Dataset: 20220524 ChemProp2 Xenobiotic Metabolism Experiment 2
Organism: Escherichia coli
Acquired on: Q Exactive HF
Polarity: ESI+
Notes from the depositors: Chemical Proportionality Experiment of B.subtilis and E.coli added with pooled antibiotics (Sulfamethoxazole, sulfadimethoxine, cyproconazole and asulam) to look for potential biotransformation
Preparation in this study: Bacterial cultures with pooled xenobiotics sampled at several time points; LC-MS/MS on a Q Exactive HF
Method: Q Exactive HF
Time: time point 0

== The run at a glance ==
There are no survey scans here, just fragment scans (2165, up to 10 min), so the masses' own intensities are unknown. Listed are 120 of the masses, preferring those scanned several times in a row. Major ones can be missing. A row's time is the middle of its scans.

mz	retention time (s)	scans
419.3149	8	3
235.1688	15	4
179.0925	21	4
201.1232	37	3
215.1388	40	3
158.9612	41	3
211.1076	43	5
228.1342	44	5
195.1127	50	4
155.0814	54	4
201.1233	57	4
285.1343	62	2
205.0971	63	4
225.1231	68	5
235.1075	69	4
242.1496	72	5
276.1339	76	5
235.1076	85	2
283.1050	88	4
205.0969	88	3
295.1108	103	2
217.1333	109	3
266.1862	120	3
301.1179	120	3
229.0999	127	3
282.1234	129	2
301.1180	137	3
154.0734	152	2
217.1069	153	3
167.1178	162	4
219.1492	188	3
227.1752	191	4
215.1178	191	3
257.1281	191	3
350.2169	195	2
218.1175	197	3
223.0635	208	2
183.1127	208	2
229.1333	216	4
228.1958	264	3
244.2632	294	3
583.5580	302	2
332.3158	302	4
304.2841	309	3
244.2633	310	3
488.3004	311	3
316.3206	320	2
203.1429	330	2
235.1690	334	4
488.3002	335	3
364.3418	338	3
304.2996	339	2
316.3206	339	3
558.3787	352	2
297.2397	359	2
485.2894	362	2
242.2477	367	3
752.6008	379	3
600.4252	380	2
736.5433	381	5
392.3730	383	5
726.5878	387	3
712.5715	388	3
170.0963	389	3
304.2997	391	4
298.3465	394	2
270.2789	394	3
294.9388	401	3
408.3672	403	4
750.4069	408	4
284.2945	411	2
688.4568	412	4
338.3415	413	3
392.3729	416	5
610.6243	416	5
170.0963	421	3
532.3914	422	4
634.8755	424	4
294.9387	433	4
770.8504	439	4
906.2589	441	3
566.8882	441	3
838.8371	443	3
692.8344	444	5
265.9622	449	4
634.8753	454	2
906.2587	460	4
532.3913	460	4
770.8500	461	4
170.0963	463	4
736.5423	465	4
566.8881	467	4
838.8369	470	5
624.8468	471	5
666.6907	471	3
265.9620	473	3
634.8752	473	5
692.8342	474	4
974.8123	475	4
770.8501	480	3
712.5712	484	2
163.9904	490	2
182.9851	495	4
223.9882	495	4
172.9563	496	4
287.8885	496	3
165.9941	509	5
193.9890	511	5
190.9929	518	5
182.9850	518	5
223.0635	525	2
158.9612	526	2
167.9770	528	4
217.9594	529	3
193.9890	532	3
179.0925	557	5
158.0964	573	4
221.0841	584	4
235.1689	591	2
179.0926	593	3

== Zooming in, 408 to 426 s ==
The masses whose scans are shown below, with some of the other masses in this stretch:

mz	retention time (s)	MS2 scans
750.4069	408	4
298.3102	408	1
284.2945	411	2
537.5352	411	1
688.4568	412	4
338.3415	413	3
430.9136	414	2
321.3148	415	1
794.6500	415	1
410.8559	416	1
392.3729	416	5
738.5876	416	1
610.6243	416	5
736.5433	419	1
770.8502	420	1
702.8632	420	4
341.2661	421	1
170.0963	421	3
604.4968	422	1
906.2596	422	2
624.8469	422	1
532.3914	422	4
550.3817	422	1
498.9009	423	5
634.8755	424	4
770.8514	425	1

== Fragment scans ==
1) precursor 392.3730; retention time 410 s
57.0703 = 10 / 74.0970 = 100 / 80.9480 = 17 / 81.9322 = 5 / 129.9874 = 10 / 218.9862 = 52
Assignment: Small ions: 74.0970 C4H12N+, 57.0703 C4H9+. Formula: undetermined. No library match.

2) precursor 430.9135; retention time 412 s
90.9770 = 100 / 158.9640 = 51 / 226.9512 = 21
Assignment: Reads as salt cluster ion.

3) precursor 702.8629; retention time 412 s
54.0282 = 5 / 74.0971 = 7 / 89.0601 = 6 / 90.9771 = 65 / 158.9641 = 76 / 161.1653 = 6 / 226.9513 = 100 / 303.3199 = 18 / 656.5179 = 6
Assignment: Small ions: 161.1653 C8H21N2O+, 89.0601 C4H9O2+. Formula: undetermined. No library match.

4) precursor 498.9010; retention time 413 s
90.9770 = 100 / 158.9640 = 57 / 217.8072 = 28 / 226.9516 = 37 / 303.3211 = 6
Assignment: Reads as salt cluster ion.

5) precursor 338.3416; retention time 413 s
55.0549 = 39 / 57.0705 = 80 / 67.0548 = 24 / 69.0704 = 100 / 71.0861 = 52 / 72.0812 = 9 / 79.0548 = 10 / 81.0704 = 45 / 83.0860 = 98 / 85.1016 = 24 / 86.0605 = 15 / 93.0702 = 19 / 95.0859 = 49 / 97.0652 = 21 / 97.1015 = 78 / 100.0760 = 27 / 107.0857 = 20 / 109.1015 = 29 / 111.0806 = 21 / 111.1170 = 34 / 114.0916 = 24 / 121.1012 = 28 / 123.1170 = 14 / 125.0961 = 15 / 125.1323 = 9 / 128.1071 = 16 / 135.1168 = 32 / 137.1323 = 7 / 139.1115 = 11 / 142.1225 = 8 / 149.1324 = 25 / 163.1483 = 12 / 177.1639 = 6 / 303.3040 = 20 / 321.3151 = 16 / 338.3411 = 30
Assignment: Likely formula C22H43NO ([M+H]+, ion C22H44NO+).
Assigned peaks:
55.0549 C4H7+
57.0705 C4H9+
67.0548 C5H7+
69.0704 C5H9+
71.0861 C5H11+
72.0812 C4H10N+
79.0548 C6H7+
81.0704 C6H9+
83.0860 C6H11+
85.1016 C6H13+
86.0605 C4H8NO+
93.0702 C7H9+
95.0859 C7H11+
97.0652 C6H9O+
97.1015 C7H13+
100.0760 C5H10NO+
107.0857 C8H11+
109.1015 C8H13+
111.0806 C7H11O+
111.1170 C8H15+
114.0916 C6H12NO+
121.1012 C9H13+
123.1170 C9H15+
125.0961 C8H13O+
125.1323 C9H17+
128.1071 C7H14NO+
135.1168 C10H15+
137.1323 C10H17+
139.1115 C9H15O+ (C13H29N lost)
142.1225 C8H16NO+ (C14H28 lost)
149.1324 C11H17+
163.1483 C12H19+
177.1639 C13H21+
303.3040 C22H39+ (H2O + NH3 lost)
321.3151 C22H41O+ (NH3 lost)
338.3411 precursor

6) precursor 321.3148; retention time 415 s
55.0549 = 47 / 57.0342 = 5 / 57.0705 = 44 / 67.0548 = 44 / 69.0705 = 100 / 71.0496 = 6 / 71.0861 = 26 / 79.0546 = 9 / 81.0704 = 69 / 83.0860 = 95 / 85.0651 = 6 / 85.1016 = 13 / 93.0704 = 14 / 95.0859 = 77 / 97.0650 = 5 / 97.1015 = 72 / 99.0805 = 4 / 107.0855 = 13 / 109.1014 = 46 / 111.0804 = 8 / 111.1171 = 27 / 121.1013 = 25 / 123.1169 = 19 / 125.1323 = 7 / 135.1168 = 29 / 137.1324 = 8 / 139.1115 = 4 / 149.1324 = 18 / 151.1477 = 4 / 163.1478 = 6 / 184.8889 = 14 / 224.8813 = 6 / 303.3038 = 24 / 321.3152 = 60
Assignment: Elutes with scan 5, and the two masses fit one molecule, C22H43NO, as [M+H]+ there and [M+H-NH3]+ here. That would make the ion C22H41O+.
Assigned peaks:
55.0549 C4H7+
57.0342 C3H5O+
57.0705 C4H9+
67.0548 C5H7+
69.0705 C5H9+
71.0496 C4H7O+
71.0861 C5H11+
79.0546 C6H7+
81.0704 C6H9+
83.0860 C6H11+
85.0651 C5H9O+
85.1016 C6H13+
93.0704 C7H9+
95.0859 C7H11+
97.0650 C6H9O+
97.1015 C7H13+
99.0805 C6H11O+
107.0855 C8H11+
109.1014 C8H13+
111.0804 C7H11O+
111.1171 C8H15+
121.1013 C9H13+
123.1169 C9H15+ (C13H26O lost)
125.1323 C9H17+ (C13H24O lost)
135.1168 C10H15+ (C12H26O lost)
137.1324 C10H17+ (C12H24O lost)
139.1115 C9H15O+ (C13H26 lost)
149.1324 C11H17+ (C11H24O lost)
151.1477 C11H19+ (C11H22O lost)
163.1478 C12H19+ (C10H22O lost)
303.3038 C22H39+ (H2O lost)
321.3152 precursor

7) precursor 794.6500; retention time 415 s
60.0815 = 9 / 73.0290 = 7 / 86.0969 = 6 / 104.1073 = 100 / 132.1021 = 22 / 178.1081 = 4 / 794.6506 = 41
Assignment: Tentative composition C47H88NO8+.
Assigned peaks:
60.0815 C3H10N+
73.0290 C3H5O2+
86.0969 C5H12N+
104.1073 C5H14NO+
132.1021 C6H14NO2+
178.1081 C7H16NO4+
794.6506 precursor

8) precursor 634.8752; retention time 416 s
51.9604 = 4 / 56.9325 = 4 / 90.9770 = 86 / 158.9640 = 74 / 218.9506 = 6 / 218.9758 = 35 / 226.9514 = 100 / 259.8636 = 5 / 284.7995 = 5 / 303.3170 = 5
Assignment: Reads as salt cluster ion.

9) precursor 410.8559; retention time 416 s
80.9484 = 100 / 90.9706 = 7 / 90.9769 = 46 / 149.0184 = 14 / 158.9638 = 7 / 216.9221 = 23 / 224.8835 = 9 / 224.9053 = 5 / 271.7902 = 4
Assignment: Reads as inorganic or metal-containing ion.

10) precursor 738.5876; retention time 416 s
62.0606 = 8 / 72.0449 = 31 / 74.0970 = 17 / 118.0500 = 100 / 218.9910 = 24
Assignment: Small ions: 118.0500 C4H8NO3+, 72.0449 C3H6NO+. Formula: undetermined. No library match.

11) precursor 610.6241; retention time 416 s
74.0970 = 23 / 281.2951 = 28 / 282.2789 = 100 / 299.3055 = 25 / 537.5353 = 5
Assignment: Candidate ion formulas, none certain: C38H80N3O2+ 0.85. Top candidate: [M+H]+ of C38H79N3O2. If C38H80N3O2+: assigned ions: 537.5353 C34H69N2O2+, 299.3055 C18H39N2O+, 282.2789 C18H36NO+, 281.2951 C18H37N2+, 74.0970 C4H12N+. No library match.

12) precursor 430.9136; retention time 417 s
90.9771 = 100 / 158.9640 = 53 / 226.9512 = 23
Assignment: Reads as salt cluster ion.

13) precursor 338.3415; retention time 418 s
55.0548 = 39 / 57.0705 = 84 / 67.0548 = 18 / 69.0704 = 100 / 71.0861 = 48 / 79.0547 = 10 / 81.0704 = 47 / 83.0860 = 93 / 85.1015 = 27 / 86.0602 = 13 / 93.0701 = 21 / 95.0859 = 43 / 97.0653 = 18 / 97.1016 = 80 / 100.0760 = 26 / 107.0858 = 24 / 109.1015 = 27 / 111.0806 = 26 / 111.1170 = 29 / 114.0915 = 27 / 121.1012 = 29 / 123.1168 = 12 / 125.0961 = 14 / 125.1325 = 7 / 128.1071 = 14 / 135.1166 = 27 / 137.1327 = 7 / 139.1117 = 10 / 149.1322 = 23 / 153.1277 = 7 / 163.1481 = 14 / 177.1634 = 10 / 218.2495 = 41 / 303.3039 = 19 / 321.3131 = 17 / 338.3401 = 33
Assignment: Likely formula C22H43NO ([M+H]+, ion C22H44NO+).
Assigned peaks:
55.0548 C4H7+
57.0705 C4H9+
67.0548 C5H7+
69.0704 C5H9+
71.0861 C5H11+
79.0547 C6H7+
81.0704 C6H9+
83.0860 C6H11+
85.1015 C6H13+
86.0602 C4H8NO+
93.0701 C7H9+
95.0859 C7H11+
97.0653 C6H9O+
97.1016 C7H13+
100.0760 C5H10NO+
107.0858 C8H11+
109.1015 C8H13+
111.0806 C7H11O+
111.1170 C8H15+
114.0915 C6H12NO+
121.1012 C9H13+
123.1168 C9H15+
125.0961 C8H13O+
125.1325 C9H17+
128.1071 C7H14NO+
135.1166 C10H15+
137.1327 C10H17+
139.1117 C9H15O+ (C13H29N lost)
149.1322 C11H17+
153.1277 C10H17O+ (C12H27N lost)
163.1481 C12H19+
177.1634 C13H21+
303.3039 C22H39+ (H2O + NH3 lost)
338.3401 precursor

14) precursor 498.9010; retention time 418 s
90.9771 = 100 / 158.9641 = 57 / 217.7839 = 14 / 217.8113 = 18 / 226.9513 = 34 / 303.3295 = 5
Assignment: Reads as salt cluster ion.

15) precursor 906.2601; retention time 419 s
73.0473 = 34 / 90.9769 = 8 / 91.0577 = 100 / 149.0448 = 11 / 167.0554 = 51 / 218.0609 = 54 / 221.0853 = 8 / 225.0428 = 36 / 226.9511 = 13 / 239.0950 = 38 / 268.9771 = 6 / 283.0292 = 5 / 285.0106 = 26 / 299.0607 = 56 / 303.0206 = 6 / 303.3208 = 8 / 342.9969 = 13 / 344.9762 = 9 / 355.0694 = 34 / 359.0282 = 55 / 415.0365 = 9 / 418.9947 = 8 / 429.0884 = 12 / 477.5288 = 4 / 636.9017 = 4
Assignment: Reads as siloxane background ion.

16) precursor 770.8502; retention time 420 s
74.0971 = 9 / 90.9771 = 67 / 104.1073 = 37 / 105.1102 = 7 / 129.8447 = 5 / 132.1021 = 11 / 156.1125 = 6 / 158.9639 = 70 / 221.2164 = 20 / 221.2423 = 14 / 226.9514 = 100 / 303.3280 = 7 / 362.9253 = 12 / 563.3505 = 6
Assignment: Small ions: 132.1021 C6H14NO2+, 104.1073 C5H14NO+. Often a marker: 104.1073 (choline); isomers are possible. Formula: undetermined. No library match.

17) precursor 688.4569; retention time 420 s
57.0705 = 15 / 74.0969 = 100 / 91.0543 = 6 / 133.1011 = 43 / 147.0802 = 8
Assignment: Candidate ion formulas, none certain: C43H62NO6+ 0.56. If C43H62NO6+: fragments: 147.0802 C10H11O+, 133.1011 C10H13+, 91.0543 C7H7+, 74.0969 C4H12N+, 57.0705 C4H9+. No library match.

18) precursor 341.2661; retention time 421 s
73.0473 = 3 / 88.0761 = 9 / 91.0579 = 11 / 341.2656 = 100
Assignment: The ion is C18H38NaO4+. Another ion of the same compound would help confirm this.

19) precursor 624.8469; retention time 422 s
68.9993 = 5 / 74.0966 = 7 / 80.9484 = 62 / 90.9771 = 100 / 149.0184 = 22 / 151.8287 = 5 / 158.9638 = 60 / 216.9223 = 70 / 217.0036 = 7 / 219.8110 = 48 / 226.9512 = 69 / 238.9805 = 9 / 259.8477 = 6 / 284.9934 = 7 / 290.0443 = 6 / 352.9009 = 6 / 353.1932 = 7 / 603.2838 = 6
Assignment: Reads as inorganic or metal-containing ion.

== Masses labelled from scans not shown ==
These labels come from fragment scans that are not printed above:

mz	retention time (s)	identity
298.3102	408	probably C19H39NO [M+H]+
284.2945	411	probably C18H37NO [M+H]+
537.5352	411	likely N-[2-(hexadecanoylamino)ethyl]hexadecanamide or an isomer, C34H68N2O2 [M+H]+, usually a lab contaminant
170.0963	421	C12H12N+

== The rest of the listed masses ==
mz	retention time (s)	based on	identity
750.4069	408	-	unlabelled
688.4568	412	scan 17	unlabelled
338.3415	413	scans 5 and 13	probably C22H43NO [M+H]+
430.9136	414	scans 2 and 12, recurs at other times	probably a salt cluster ion (perhaps background, or a peak's tail)
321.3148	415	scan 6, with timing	probably [M+H-NH3]+ of the molecule that gives 338.3415 (C22H43NO)
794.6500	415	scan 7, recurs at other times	tentatively C47H88NO8+ (perhaps background, or a peak's tail)
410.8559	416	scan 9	probably an inorganic or metal-containing ion
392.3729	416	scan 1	unlabelled
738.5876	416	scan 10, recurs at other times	unlabelled (perhaps background, or a peak's tail)
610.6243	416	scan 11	unlabelled
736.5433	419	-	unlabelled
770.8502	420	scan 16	unlabelled
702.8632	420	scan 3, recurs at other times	unlabelled (perhaps background, or a peak's tail)
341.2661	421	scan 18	probably C18H38NaO4+
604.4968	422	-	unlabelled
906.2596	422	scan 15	probably a siloxane background ion
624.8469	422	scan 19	probably an inorganic or metal-containing ion
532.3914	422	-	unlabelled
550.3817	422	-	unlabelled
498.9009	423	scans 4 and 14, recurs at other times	probably a salt cluster ion (perhaps background, or a peak's tail)
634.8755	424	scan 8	probably a salt cluster ion
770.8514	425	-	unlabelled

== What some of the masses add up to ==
- At 413 s, 2 masses probably come from one molecule, C22H43NO: 338.3415 [M+H]+ and 321.3148 [M+H-NH3]+.